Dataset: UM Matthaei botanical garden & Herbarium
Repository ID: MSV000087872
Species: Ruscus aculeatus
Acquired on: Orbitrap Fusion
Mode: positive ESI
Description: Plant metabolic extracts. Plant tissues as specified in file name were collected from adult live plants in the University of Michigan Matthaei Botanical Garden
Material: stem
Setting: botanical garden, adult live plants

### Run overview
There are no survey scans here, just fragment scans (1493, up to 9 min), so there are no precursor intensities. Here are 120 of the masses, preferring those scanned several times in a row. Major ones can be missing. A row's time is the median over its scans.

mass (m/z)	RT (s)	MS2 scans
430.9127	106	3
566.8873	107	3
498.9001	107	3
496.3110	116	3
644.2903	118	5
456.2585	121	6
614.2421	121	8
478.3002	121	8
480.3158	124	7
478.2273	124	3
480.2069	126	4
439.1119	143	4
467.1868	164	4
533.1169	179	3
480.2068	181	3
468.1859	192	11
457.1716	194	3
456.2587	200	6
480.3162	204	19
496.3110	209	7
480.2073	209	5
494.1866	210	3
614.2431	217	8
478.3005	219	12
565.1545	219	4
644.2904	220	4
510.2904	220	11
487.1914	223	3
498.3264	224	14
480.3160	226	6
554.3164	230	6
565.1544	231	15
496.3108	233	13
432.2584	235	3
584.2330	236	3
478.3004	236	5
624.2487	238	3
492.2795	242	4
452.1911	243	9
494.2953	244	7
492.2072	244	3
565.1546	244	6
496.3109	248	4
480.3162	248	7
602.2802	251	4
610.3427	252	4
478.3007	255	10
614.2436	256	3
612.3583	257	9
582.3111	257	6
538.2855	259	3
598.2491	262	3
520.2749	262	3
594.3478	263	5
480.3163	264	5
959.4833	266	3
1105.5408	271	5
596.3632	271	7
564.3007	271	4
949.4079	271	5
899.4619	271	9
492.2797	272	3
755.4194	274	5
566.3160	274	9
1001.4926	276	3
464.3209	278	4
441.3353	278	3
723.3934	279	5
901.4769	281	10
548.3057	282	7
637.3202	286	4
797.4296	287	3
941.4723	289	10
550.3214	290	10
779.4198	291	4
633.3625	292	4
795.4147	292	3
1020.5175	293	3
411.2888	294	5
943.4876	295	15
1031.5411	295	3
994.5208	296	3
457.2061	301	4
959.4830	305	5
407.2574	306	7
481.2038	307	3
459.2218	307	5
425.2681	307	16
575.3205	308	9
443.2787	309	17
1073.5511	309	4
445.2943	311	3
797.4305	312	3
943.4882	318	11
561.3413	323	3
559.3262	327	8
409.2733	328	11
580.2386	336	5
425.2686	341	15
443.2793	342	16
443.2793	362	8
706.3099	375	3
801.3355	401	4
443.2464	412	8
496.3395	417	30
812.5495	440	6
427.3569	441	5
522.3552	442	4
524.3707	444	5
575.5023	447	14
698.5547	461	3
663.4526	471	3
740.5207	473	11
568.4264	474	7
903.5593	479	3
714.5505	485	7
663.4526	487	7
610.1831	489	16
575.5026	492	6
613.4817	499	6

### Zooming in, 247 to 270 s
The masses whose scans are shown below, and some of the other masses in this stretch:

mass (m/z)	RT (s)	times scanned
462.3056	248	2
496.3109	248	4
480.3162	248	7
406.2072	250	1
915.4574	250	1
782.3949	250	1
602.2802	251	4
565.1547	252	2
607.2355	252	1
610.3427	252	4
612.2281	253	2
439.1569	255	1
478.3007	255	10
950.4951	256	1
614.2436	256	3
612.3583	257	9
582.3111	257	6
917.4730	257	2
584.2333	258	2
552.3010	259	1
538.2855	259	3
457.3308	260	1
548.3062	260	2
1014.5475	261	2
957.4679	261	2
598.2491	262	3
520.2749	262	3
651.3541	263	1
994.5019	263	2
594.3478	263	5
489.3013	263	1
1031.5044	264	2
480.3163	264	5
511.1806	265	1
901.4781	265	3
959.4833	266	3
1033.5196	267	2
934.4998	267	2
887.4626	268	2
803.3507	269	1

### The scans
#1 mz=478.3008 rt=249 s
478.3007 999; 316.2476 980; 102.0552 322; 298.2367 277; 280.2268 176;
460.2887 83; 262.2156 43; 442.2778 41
Tentative composition C23H44NO9+. Confidence 0.90.
Peak assignments: 102.0552 C4H8NO2+ | 262.2156 C17H28NO+ | 280.2268 C17H30NO2+ loss of C6H14O7 | 298.2367 C17H32NO3+ loss of C6H12O6 | 316.2476 C17H34NO4+ loss of C6H10O5 | 442.2778 C23H40NO7+ loss of 2 H2O | 460.2887 C23H42NO8+ loss of H2O | 478.3007 C23H44NO9+ precursor

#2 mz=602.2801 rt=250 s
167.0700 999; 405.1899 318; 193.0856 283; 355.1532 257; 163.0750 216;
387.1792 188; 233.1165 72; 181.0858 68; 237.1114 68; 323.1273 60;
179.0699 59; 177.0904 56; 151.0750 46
[M+NH4]+ of C28H40O13; a weak lead is COc1cc(CC(CO)C(COC2OC(CO)C(O)C(O)C2O)Cc2cc(OC)c(O)c(OC)c2)cc(OC)c1O or something close to it. Confidence 0.51.
Chance of each structure for C28H40O13 [M+NH4]+: 0.23 COc1cc(CC(CO)C(COC2OC(CO)C(O)C(O)C2O)Cc2cc(OC)c(O)c(OC)c2)cc(OC)c1O | 0.04 COCC(Cc1cc(OC)c(O)c(OC)c1)C(COC1OC(CO)C(O)C(O)C1O)Cc1cc(O)c(O)c(OC)c1 | 0.03 COc1cc(CC(CO)C(CO)Cc2cc(OC)c(OC3OC(CO)C(O)C(O)C3O)c(OC)c2)cc(OC)c1O | 0.70 something else
Peak assignments: 151.0750 C9H11O2+ | 163.0750 C10H11O2+ | 167.0700 C9H11O3+ | 177.0904 C11H13O2+ | 179.0699 C10H11O3+ | 181.0858 C10H13O3+ | 193.0856 C11H13O3+ | 233.1165 C14H17O3+ | 237.1114 C13H17O4+ | 323.1273 C20H19O4+ | 405.1899 C22H29O7+ loss of C6H15NO6

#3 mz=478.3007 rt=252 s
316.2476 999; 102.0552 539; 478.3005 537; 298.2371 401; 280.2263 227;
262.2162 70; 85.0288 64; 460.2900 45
Tentative composition C23H44NO9+. Confidence 0.90.
Peak assignments: 85.0288 C4H5O2+ | 102.0552 C4H8NO2+ | 262.2162 C17H28NO+ | 280.2263 C17H30NO2+ loss of C6H14O7 | 298.2371 C17H32NO3+ loss of C6H12O6 | 316.2476 C17H34NO4+ loss of C6H10O5 | 460.2900 C23H42NO8+ loss of H2O | 478.3005 C23H44NO9+ precursor

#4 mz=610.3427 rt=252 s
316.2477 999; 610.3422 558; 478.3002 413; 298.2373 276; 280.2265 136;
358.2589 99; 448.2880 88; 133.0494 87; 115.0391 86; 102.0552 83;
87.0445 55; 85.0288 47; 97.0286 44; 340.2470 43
Precursor ion composition C28H52NO13+; no structure assigned.
Peak assignments: 85.0288 C4H5O2+ | 87.0445 C4H7O2+ | 97.0286 C5H5O2+ | 102.0552 C4H8NO2+ | 115.0391 C5H7O3+ | 133.0494 C5H9O4+ | 280.2265 C17H30NO2+ | 298.2373 C17H32NO3+ | 316.2477 C17H34NO4+ | 340.2470 C19H34NO4+ | 358.2589 C19H36NO5+ | 478.3002 C23H44NO9+ loss of C5H8O4 | 610.3422 C28H52NO13+ precursor

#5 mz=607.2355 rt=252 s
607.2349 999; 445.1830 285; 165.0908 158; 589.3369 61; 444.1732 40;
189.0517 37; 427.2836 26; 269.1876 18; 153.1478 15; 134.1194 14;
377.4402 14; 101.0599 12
Comes out with scan 2, and the two masses fit one molecule, C28H40O13, as [M+NH4]+ there and [M+Na]+ here. The ion is then C28H40NaO13+.
Chance of each structure for C28H40O13 [M+Na]+: 0.09 COCC(Cc1cc(OC)c(O)c(OC)c1)C(COC1OC(CO)C(O)C(O)C1O)Cc1cc(O)c(O)c(OC)c1 | 0.07 COc1cc(CC(CO)C(CO)Cc2cc(OC)c(OC3OC(CO)C(O)C(O)C3O)c(OC)c2)cc(OC)c1O | 0.84 something else
Peak assignments: 101.0599 C5H9O2+ | 165.0908 C10H13O2+ | 189.0517 C9H10NaO3+ | 269.1876 C17H26NaO+ | 445.1830 C22H30NaO8+ loss of C6H10O5 | 607.2349 C28H40NaO13+ precursor

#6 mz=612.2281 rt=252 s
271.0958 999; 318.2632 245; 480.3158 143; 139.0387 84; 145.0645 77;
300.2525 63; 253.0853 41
Likely formula C28H34O14 ([M+NH4]+, ion C28H38NO14+). Confidence 0.94.
Peak assignments: 139.0387 C7H7O3+ | 145.0645 C10H9O+ | 253.0853 C16H13O3+ | 271.0958 C16H15O4+

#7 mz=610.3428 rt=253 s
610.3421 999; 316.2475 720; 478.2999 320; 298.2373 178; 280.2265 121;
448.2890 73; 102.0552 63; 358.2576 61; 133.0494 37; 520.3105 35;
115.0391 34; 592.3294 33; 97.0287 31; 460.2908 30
Formula only (level 4): ion C28H52NO13+; adduct uncertain.
Peak assignments: 97.0287 C5H5O2+ | 102.0552 C4H8NO2+ | 115.0391 C5H7O3+ | 133.0494 C5H9O4+ | 280.2265 C17H30NO2+ | 298.2373 C17H32NO3+ | 316.2475 C17H34NO4+ | 358.2576 C19H36NO5+ | 448.2890 C22H42NO8+ loss of C6H10O5 | 460.2908 C23H42NO8+ loss of C5H10O5 | 478.2999 C23H44NO9+ loss of C5H8O4 | 520.3105 C25H46NO10+ loss of C3H6O3 | 610.3421 C28H52NO13+ precursor

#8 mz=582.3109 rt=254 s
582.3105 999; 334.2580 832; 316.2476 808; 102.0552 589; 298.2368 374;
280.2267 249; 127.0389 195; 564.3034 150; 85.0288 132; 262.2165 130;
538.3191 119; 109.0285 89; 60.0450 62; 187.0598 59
Tentative composition C26H48NO13+. Confidence 0.51.
Peak assignments: 60.0450 C2H6NO+ | 85.0288 C4H5O2+ | 102.0552 C4H8NO2+ | 109.0285 C6H5O2+ | 187.0598 C8H11O5+ | 262.2165 C17H28NO+ | 280.2267 C17H30NO2+ | 298.2368 C17H32NO3+ | 316.2476 C17H34NO4+ | 334.2580 C17H36NO5+ | 582.3105 C26H48NO13+ precursor

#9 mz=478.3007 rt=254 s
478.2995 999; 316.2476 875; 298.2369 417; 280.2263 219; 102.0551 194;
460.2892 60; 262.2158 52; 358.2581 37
Tentative composition C23H44NO9+. Confidence 0.90.
Peak assignments: 102.0551 C4H8NO2+ | 262.2158 C17H28NO+ | 280.2263 C17H30NO2+ loss of C6H14O7 | 298.2369 C17H32NO3+ loss of C6H12O6 | 316.2476 C17H34NO4+ loss of C6H10O5 | 358.2581 C19H36NO5+ loss of C4H8O4 | 460.2892 C23H42NO8+ loss of H2O | 478.2995 C23H44NO9+ precursor

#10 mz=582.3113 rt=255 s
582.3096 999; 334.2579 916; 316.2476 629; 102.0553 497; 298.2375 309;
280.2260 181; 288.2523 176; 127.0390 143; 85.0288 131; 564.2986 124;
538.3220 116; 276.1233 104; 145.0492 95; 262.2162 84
Tentative composition C26H48NO13+. Confidence 0.51.
Peak assignments: 85.0288 C4H5O2+ | 102.0553 C4H8NO2+ | 145.0492 C6H9O4+ | 262.2162 C17H28NO+ | 276.1233 C15H18NO4+ | 280.2260 C17H30NO2+ | 288.2523 C16H34NO3+ | 298.2375 C17H32NO3+ | 316.2476 C17H34NO4+ | 334.2579 C17H36NO5+ | 538.3220 C25H48NO11+ loss of CO2 | 582.3096 C26H48NO13+ precursor

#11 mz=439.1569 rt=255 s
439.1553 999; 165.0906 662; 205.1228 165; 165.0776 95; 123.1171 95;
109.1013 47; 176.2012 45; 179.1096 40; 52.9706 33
Likely formula C19H28O10 ([M+Na]+, ion C19H28NaO10+). A better scan would help confirm this. Confidence 0.88.
Peak assignments: 109.1013 C8H13+ | 123.1171 C9H15+ | 165.0906 C10H13O2+ | 205.1228 C13H17O2+ | 439.1553 C19H28NaO10+ precursor

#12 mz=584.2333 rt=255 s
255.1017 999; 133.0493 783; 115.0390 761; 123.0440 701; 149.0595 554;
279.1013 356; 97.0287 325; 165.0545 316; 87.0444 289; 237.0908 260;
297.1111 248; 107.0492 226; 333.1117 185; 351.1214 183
Likely formula C27H34O13 ([M+NH4]+, ion C27H38NO13+). Confidence 0.99.
Peak assignments: 87.0444 C4H7O2+ | 97.0287 C5H5O2+ | 107.0492 C7H7O+ | 115.0390 C5H7O3+ | 123.0440 C7H7O2+ | 133.0493 C5H9O4+ | 149.0595 C9H9O2+ | 165.0545 C9H9O3+ | 237.0908 C16H13O2+ | 255.1017 C16H15O3+ | 279.1013 C18H15O3+ | 297.1111 C18H17O4+

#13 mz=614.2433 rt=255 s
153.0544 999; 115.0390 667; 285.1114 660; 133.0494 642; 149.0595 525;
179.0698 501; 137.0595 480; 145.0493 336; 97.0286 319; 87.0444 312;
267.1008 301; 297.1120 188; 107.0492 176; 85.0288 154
Likely formula C28H36O14 ([M+NH4]+, ion C28H40NO14+). Confidence 0.99.
Peak assignments: 85.0288 C4H5O2+ | 87.0444 C4H7O2+ | 97.0286 C5H5O2+ | 107.0492 C7H7O+ | 115.0390 C5H7O3+ | 133.0494 C5H9O4+ | 137.0595 C8H9O2+ | 145.0493 C6H9O4+ | 149.0595 C9H9O2+ | 153.0544 C8H9O3+ | 179.0698 C10H11O3+ | 267.1008 C17H15O3+ | 285.1114 C17H17O4+ | 297.1120 C18H17O4+

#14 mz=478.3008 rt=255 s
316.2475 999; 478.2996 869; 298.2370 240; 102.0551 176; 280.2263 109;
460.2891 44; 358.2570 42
Tentative composition C23H44NO9+. Confidence 0.90.
Peak assignments: 102.0551 C4H8NO2+ | 280.2263 C17H30NO2+ loss of C6H14O7 | 298.2370 C17H32NO3+ loss of C6H12O6 | 316.2475 C17H34NO4+ loss of C6H10O5 | 460.2891 C23H42NO8+ loss of H2O | 478.2996 C23H44NO9+ precursor

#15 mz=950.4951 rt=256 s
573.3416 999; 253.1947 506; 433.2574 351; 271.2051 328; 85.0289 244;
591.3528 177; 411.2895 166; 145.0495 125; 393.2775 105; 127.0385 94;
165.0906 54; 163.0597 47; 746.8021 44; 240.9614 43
Tentative composition C45H76NO20+. Confidence 0.79. Likely class: Steroids and steroid derivatives.
Peak assignments: 85.0289 C4H5O2+ | 145.0495 C6H9O4+ | 163.0597 C6H11O5+ | 165.0906 C10H13O2+ | 253.1947 C19H25+ | 271.2051 C19H27O+ | 393.2775 C27H37O2+ | 411.2895 C27H39O3+ | 433.2574 C25H37O6+ | 573.3416 C33H49O8+ | 591.3528 C33H51O9+

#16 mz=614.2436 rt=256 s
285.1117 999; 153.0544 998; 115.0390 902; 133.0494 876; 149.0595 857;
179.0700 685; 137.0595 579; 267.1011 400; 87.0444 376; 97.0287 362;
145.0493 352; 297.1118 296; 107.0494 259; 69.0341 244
Likely formula C28H36O14 ([M+NH4]+, ion C28H40NO14+). Confidence 0.99.
Peak assignments: 69.0341 C4H5O+ | 87.0444 C4H7O2+ | 97.0287 C5H5O2+ | 107.0494 C7H7O+ | 115.0390 C5H7O3+ | 133.0494 C5H9O4+ | 137.0595 C8H9O2+ | 145.0493 C6H9O4+ | 149.0595 C9H9O2+ | 153.0544 C8H9O3+ | 179.0700 C10H11O3+ | 267.1011 C17H15O3+ | 285.1117 C17H17O4+ | 297.1118 C18H17O4+

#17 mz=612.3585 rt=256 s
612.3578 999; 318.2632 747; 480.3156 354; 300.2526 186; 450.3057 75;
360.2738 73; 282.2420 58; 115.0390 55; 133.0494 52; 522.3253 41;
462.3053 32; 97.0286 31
Tentative composition C28H54NO13+. Confidence 0.83.
Peak assignments: 97.0286 C5H5O2+ | 115.0390 C5H7O3+ | 133.0494 C5H9O4+ | 282.2420 C17H32NO2+ | 300.2526 C17H34NO3+ | 318.2632 C17H36NO4+ | 360.2738 C19H38NO5+ | 450.3057 C22H44NO8+ loss of C6H10O5 | 462.3053 C23H44NO8+ loss of C5H10O5 | 480.3156 C23H46NO9+ loss of C5H8O4 | 522.3253 C25H48NO10+ loss of C3H6O3 | 612.3578 C28H54NO13+ precursor

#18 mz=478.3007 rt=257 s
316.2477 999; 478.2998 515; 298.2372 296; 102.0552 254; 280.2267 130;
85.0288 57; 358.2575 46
Tentative composition C23H44NO9+. Confidence 0.90.
Peak assignments: 85.0288 C4H5O2+ | 102.0552 C4H8NO2+ | 280.2267 C17H30NO2+ loss of C6H14O7 | 298.2372 C17H32NO3+ loss of C6H12O6 | 316.2477 C17H34NO4+ loss of C6H10O5 | 358.2575 C19H36NO5+ loss of C4H8O4 | 478.2998 C23H44NO9+ precursor

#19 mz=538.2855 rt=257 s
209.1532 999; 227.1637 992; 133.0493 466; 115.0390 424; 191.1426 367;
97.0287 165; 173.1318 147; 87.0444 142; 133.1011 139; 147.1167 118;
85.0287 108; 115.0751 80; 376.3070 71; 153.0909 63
Likely formula C24H40O12 ([M+NH4]+, ion C24H44NO12+). Confidence 0.96.
Peak assignments: 85.0287 C4H5O2+ | 87.0444 C4H7O2+ | 97.0287 C5H5O2+ | 115.0390 C5H7O3+ | 115.0751 C6H11O2+ | 133.0493 C5H9O4+ | 133.1011 C10H13+ | 147.1167 C11H15+ | 153.0909 C9H13O2+ | 173.1318 C13H17+ | 191.1426 C13H19O+ | 209.1532 C13H21O2+ | 227.1637 C13H23O3+ | 376.3070 C20H42NO5+ loss of C4H2O7

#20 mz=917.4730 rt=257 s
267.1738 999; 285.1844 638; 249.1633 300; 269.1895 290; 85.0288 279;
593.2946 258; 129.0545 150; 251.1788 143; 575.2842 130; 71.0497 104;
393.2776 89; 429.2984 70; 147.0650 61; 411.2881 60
Likely formula C45H72O19 ([M+H]+, ion C45H73O19+). Confidence 0.85.
Peak assignments: 71.0497 C4H7O+ | 85.0288 C4H5O2+ | 129.0545 C6H9O3+ | 147.0650 C6H11O4+ | 249.1633 C19H21+ | 251.1788 C19H23+ | 267.1738 C19H23O+ | 269.1895 C19H25O+ | 285.1844 C19H25O2+ | 393.2776 C27H37O2+ | 411.2881 C27H39O3+ | 429.2984 C27H41O4+ | 575.2842 C31H43O10+ | 593.2946 C31H45O11+

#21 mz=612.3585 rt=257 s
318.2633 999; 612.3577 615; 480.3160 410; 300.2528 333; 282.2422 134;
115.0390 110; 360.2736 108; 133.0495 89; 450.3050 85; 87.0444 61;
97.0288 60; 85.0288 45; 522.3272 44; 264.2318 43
Tentative composition C28H54NO13+. Confidence 0.83.
Peak assignments: 85.0288 C4H5O2+ | 87.0444 C4H7O2+ | 97.0288 C5H5O2+ | 115.0390 C5H7O3+ | 133.0495 C5H9O4+ | 264.2318 C17H30NO+ | 282.2422 C17H32NO2+ | 300.2528 C17H34NO3+ | 318.2633 C17H36NO4+ | 360.2736 C19H38NO5+ | 450.3050 C22H44NO8+ loss of C6H10O5 | 480.3160 C23H46NO9+ loss of C5H8O4 | 522.3272 C25H48NO10+ loss of C3H6O3 | 612.3577 C28H54NO13+ precursor

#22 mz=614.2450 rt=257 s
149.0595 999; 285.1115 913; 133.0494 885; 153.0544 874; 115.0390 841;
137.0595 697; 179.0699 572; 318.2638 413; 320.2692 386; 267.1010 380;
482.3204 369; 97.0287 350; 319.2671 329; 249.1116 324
Likely formula C28H36O14 ([M+NH4]+, ion C28H40NO14+). Confidence 0.98.
Peak assignments: 97.0287 C5H5O2+ | 115.0390 C5H7O3+ | 133.0494 C5H9O4+ | 137.0595 C8H9O2+ | 149.0595 C9H9O2+ | 153.0544 C8H9O3+ | 179.0699 C10H11O3+ | 249.1116 C14H17O4+ | 267.1010 C17H15O3+ | 285.1115 C17H17O4+

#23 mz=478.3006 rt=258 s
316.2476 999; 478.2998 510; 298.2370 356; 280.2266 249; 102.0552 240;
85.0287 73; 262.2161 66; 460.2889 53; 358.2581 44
Tentative composition C23H44NO9+. Confidence 0.90.
Peak assignments: 85.0287 C4H5O2+ | 102.0552 C4H8NO2+ | 262.2161 C17H28NO+ | 280.2266 C17H30NO2+ loss of C6H14O7 | 298.2370 C17H32NO3+ loss of C6H12O6 | 316.2476 C17H34NO4+ loss of C6H10O5 | 358.2581 C19H36NO5+ loss of C4H8O4 | 460.2889 C23H42NO8+ loss of H2O | 478.2998 C23H44NO9+ precursor

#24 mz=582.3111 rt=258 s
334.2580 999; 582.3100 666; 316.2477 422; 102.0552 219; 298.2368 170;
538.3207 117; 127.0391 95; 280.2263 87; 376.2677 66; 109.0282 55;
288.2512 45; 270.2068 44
Tentative composition C26H48NO13+. Confidence 0.51.
Peak assignments: 102.0552 C4H8NO2+ | 109.0282 C6H5O2+ | 270.2068 C15H28NO3+ | 280.2263 C17H30NO2+ | 298.2368 C17H32NO3+ | 316.2477 C17H34NO4+ | 334.2580 C17H36NO5+ | 376.2677 C19H38NO6+ | 538.3207 C25H48NO11+ loss of CO2 | 582.3100 C26H48NO13+ precursor

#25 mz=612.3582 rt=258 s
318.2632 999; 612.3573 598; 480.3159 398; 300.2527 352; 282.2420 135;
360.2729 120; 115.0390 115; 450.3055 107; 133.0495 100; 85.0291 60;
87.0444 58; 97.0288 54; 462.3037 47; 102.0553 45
Tentative composition C28H54NO13+. Confidence 0.83.
Peak assignments: 85.0291 C4H5O2+ | 87.0444 C4H7O2+ | 97.0288 C5H5O2+ | 102.0553 C4H8NO2+ | 115.0390 C5H7O3+ | 133.0495 C5H9O4+ | 282.2420 C17H32NO2+ | 300.2527 C17H34NO3+ | 318.2632 C17H36NO4+ | 360.2729 C19H38NO5+ | 450.3055 C22H44NO8+ loss of C6H10O5 | 480.3159 C23H46NO9+ loss of C5H8O4 | 612.3573 C28H54NO13+ precursor

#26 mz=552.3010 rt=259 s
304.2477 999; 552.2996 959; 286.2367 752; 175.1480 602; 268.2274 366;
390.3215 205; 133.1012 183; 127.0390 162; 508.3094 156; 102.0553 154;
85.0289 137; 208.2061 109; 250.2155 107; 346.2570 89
Tentative composition C25H46NO12+. Confidence 0.79.
Peak assignments: 85.0289 C4H5O2+ | 133.1012 C10H13+ | 175.1480 C13H19+ | 208.2061 C14H26N+ | 250.2155 C16H28NO+ | 268.2274 C16H30NO2+ | 286.2367 C16H32NO3+ | 304.2477 C16H34NO4+ | 390.3215 C21H44NO5+ loss of C4H2O7 | 508.3094 C24H46NO10+ loss of CO2 | 552.2996 C25H46NO12+ precursor

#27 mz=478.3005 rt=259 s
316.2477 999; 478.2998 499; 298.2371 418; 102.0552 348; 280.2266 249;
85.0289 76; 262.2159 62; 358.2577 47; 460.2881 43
Tentative composition C23H44NO9+. Confidence 0.90.
Peak assignments: 85.0289 C4H5O2+ | 102.0552 C4H8NO2+ | 262.2159 C17H28NO+ | 280.2266 C17H30NO2+ loss of C6H14O7 | 298.2371 C17H32NO3+ loss of C6H12O6 | 316.2477 C17H34NO4+ loss of C6H10O5 | 358.2577 C19H36NO5+ loss of C4H8O4 | 478.2998 C23H44NO9+ precursor

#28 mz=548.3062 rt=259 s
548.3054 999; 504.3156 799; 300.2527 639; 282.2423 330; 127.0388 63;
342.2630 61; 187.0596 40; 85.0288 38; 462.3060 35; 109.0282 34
The ion is C26H46NO11+. Confidence 0.94.
Peak assignments: 85.0288 C4H5O2+ | 109.0282 C6H5O2+ | 187.0596 C8H11O5+ | 282.2423 C17H32NO2+ | 300.2527 C17H34NO3+ | 342.2630 C19H36NO4+ | 462.3060 C23H44NO8+ loss of C3H2O3 | 504.3156 C25H46NO9+ loss of CO2 | 548.3054 C26H46NO11+ precursor

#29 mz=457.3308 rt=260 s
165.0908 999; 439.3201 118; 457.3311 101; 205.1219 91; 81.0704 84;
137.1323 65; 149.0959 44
Tentative composition C29H45O4+. Confidence 0.82. Likely class: Prenol lipids.
Peak assignments: 81.0704 C6H9+ | 137.1323 C10H17+ | 149.0959 C10H13O+ | 165.0908 C10H13O2+ | 205.1219 C13H17O2+ | 439.3201 C29H43O3+ loss of H2O | 457.3311 C29H45O4+ precursor

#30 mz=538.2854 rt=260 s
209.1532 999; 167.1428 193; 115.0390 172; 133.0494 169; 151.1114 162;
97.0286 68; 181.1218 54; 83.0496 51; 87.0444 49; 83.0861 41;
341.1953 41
Likely formula C24H40O12 ([M+NH4]+, ion C24H44NO12+). Confidence 0.98.
Peak assignments: 83.0496 C5H7O+ | 83.0861 C6H11+ | 87.0444 C4H7O2+ | 97.0286 C5H5O2+ | 115.0390 C5H7O3+ | 133.0494 C5H9O4+ | 151.1114 C10H15O+ | 167.1428 C11H19O+ | 181.1218 C11H17O2+ | 209.1532 C13H21O2+ | 341.1953 C18H29O6+ loss of C6H15NO6

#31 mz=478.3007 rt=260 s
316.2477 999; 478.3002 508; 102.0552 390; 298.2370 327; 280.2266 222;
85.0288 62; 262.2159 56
Tentative composition C23H44NO9+. Confidence 0.90.
Peak assignments: 85.0288 C4H5O2+ | 102.0552 C4H8NO2+ | 262.2159 C17H28NO+ | 280.2266 C17H30NO2+ loss of C6H14O7 | 298.2370 C17H32NO3+ loss of C6H12O6 | 316.2477 C17H34NO4+ loss of C6H10O5 | 478.3002 C23H44NO9+ precursor

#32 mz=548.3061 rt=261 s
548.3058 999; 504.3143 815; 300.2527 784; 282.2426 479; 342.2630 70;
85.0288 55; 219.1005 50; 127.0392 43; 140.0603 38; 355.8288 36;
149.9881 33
The ion is C26H46NO11+. Confidence 0.94.
Peak assignments: 85.0288 C4H5O2+ | 219.1005 C13H15O3+ | 282.2426 C17H32NO2+ | 300.2527 C17H34NO3+ | 342.2630 C19H36NO4+ | 504.3143 C25H46NO9+ loss of CO2 | 548.3058 C26H46NO11+ precursor

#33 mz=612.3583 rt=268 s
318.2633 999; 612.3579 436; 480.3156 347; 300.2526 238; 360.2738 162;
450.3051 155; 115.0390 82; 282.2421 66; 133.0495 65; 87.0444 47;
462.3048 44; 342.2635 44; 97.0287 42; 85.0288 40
Likely formula C28H53NO13 ([M+H]+, ion C28H54NO13+). Confidence 0.72.
Peak assignments: 85.0288 C4H5O2+ | 87.0444 C4H7O2+ | 97.0287 C5H5O2+ | 115.0390 C5H7O3+ | 133.0495 C5H9O4+ | 282.2421 C17H32NO2+ | 300.2526 C17H34NO3+ | 318.2633 C17H36NO4+ | 342.2635 C19H36NO4+ | 360.2738 C19H38NO5+ | 450.3051 C22H44NO8+ loss of C6H10O5 | 462.3048 C23H44NO8+ loss of C5H10O5 | 480.3156 C23H46NO9+ loss of C5H8O4 | 612.3579 C28H54NO13+ precursor

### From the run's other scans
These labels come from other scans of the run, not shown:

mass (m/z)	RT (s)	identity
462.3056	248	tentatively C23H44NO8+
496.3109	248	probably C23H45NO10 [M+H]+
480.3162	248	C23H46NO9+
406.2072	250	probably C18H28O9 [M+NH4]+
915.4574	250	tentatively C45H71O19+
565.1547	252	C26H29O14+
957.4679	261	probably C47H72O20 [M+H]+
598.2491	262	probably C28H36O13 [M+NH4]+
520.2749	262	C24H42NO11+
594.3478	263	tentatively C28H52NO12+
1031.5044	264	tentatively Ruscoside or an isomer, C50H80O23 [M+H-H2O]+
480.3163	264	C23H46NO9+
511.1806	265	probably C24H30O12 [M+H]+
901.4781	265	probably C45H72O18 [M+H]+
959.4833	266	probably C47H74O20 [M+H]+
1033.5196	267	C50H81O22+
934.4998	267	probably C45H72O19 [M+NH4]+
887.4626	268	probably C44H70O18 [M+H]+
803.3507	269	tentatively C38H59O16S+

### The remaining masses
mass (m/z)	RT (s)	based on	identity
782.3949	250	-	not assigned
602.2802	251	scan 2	tentatively COc1cc(CC(CO)C(COC2OC(CO)C(O)C(O)C2O)Cc2cc(OC)c(O)c(OC)c2)cc(OC)c1O or an isomer, C28H40O13 [M+NH4]+
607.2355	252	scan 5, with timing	probably [M+Na]+ of the molecule that gives 602.2802 (C28H40O13)
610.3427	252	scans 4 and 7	C28H52NO13+
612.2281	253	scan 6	probably C28H34O14 [M+NH4]+
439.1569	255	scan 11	probably C19H28O10 [M+Na]+
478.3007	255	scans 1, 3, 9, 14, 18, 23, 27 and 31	tentatively C23H44NO9+
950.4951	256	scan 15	tentatively C45H76NO20+
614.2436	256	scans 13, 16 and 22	probably C28H36O14 [M+NH4]+
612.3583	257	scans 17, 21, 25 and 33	probably C28H53NO13 [M+H]+
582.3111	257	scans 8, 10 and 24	tentatively C26H48NO13+
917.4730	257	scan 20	probably C45H72O19 [M+H]+
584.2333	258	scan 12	probably C27H34O13 [M+NH4]+
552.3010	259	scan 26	tentatively C25H46NO12+
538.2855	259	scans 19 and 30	probably C24H40O12 [M+NH4]+
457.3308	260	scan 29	tentatively C29H45O4+
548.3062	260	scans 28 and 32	C26H46NO11+
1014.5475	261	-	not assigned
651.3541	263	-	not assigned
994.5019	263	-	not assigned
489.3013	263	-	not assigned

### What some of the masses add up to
- At 251 s, 2 masses probably come from one molecule, tentatively COc1cc(CC(CO)C(COC2OC(CO)C(O)C(O)C2O)Cc2cc(OC)c(O)c(OC)c2)cc(OC)c1O or an isomer (C28H40O13): 602.2802 [M+NH4]+ and 607.2355 [M+Na]+.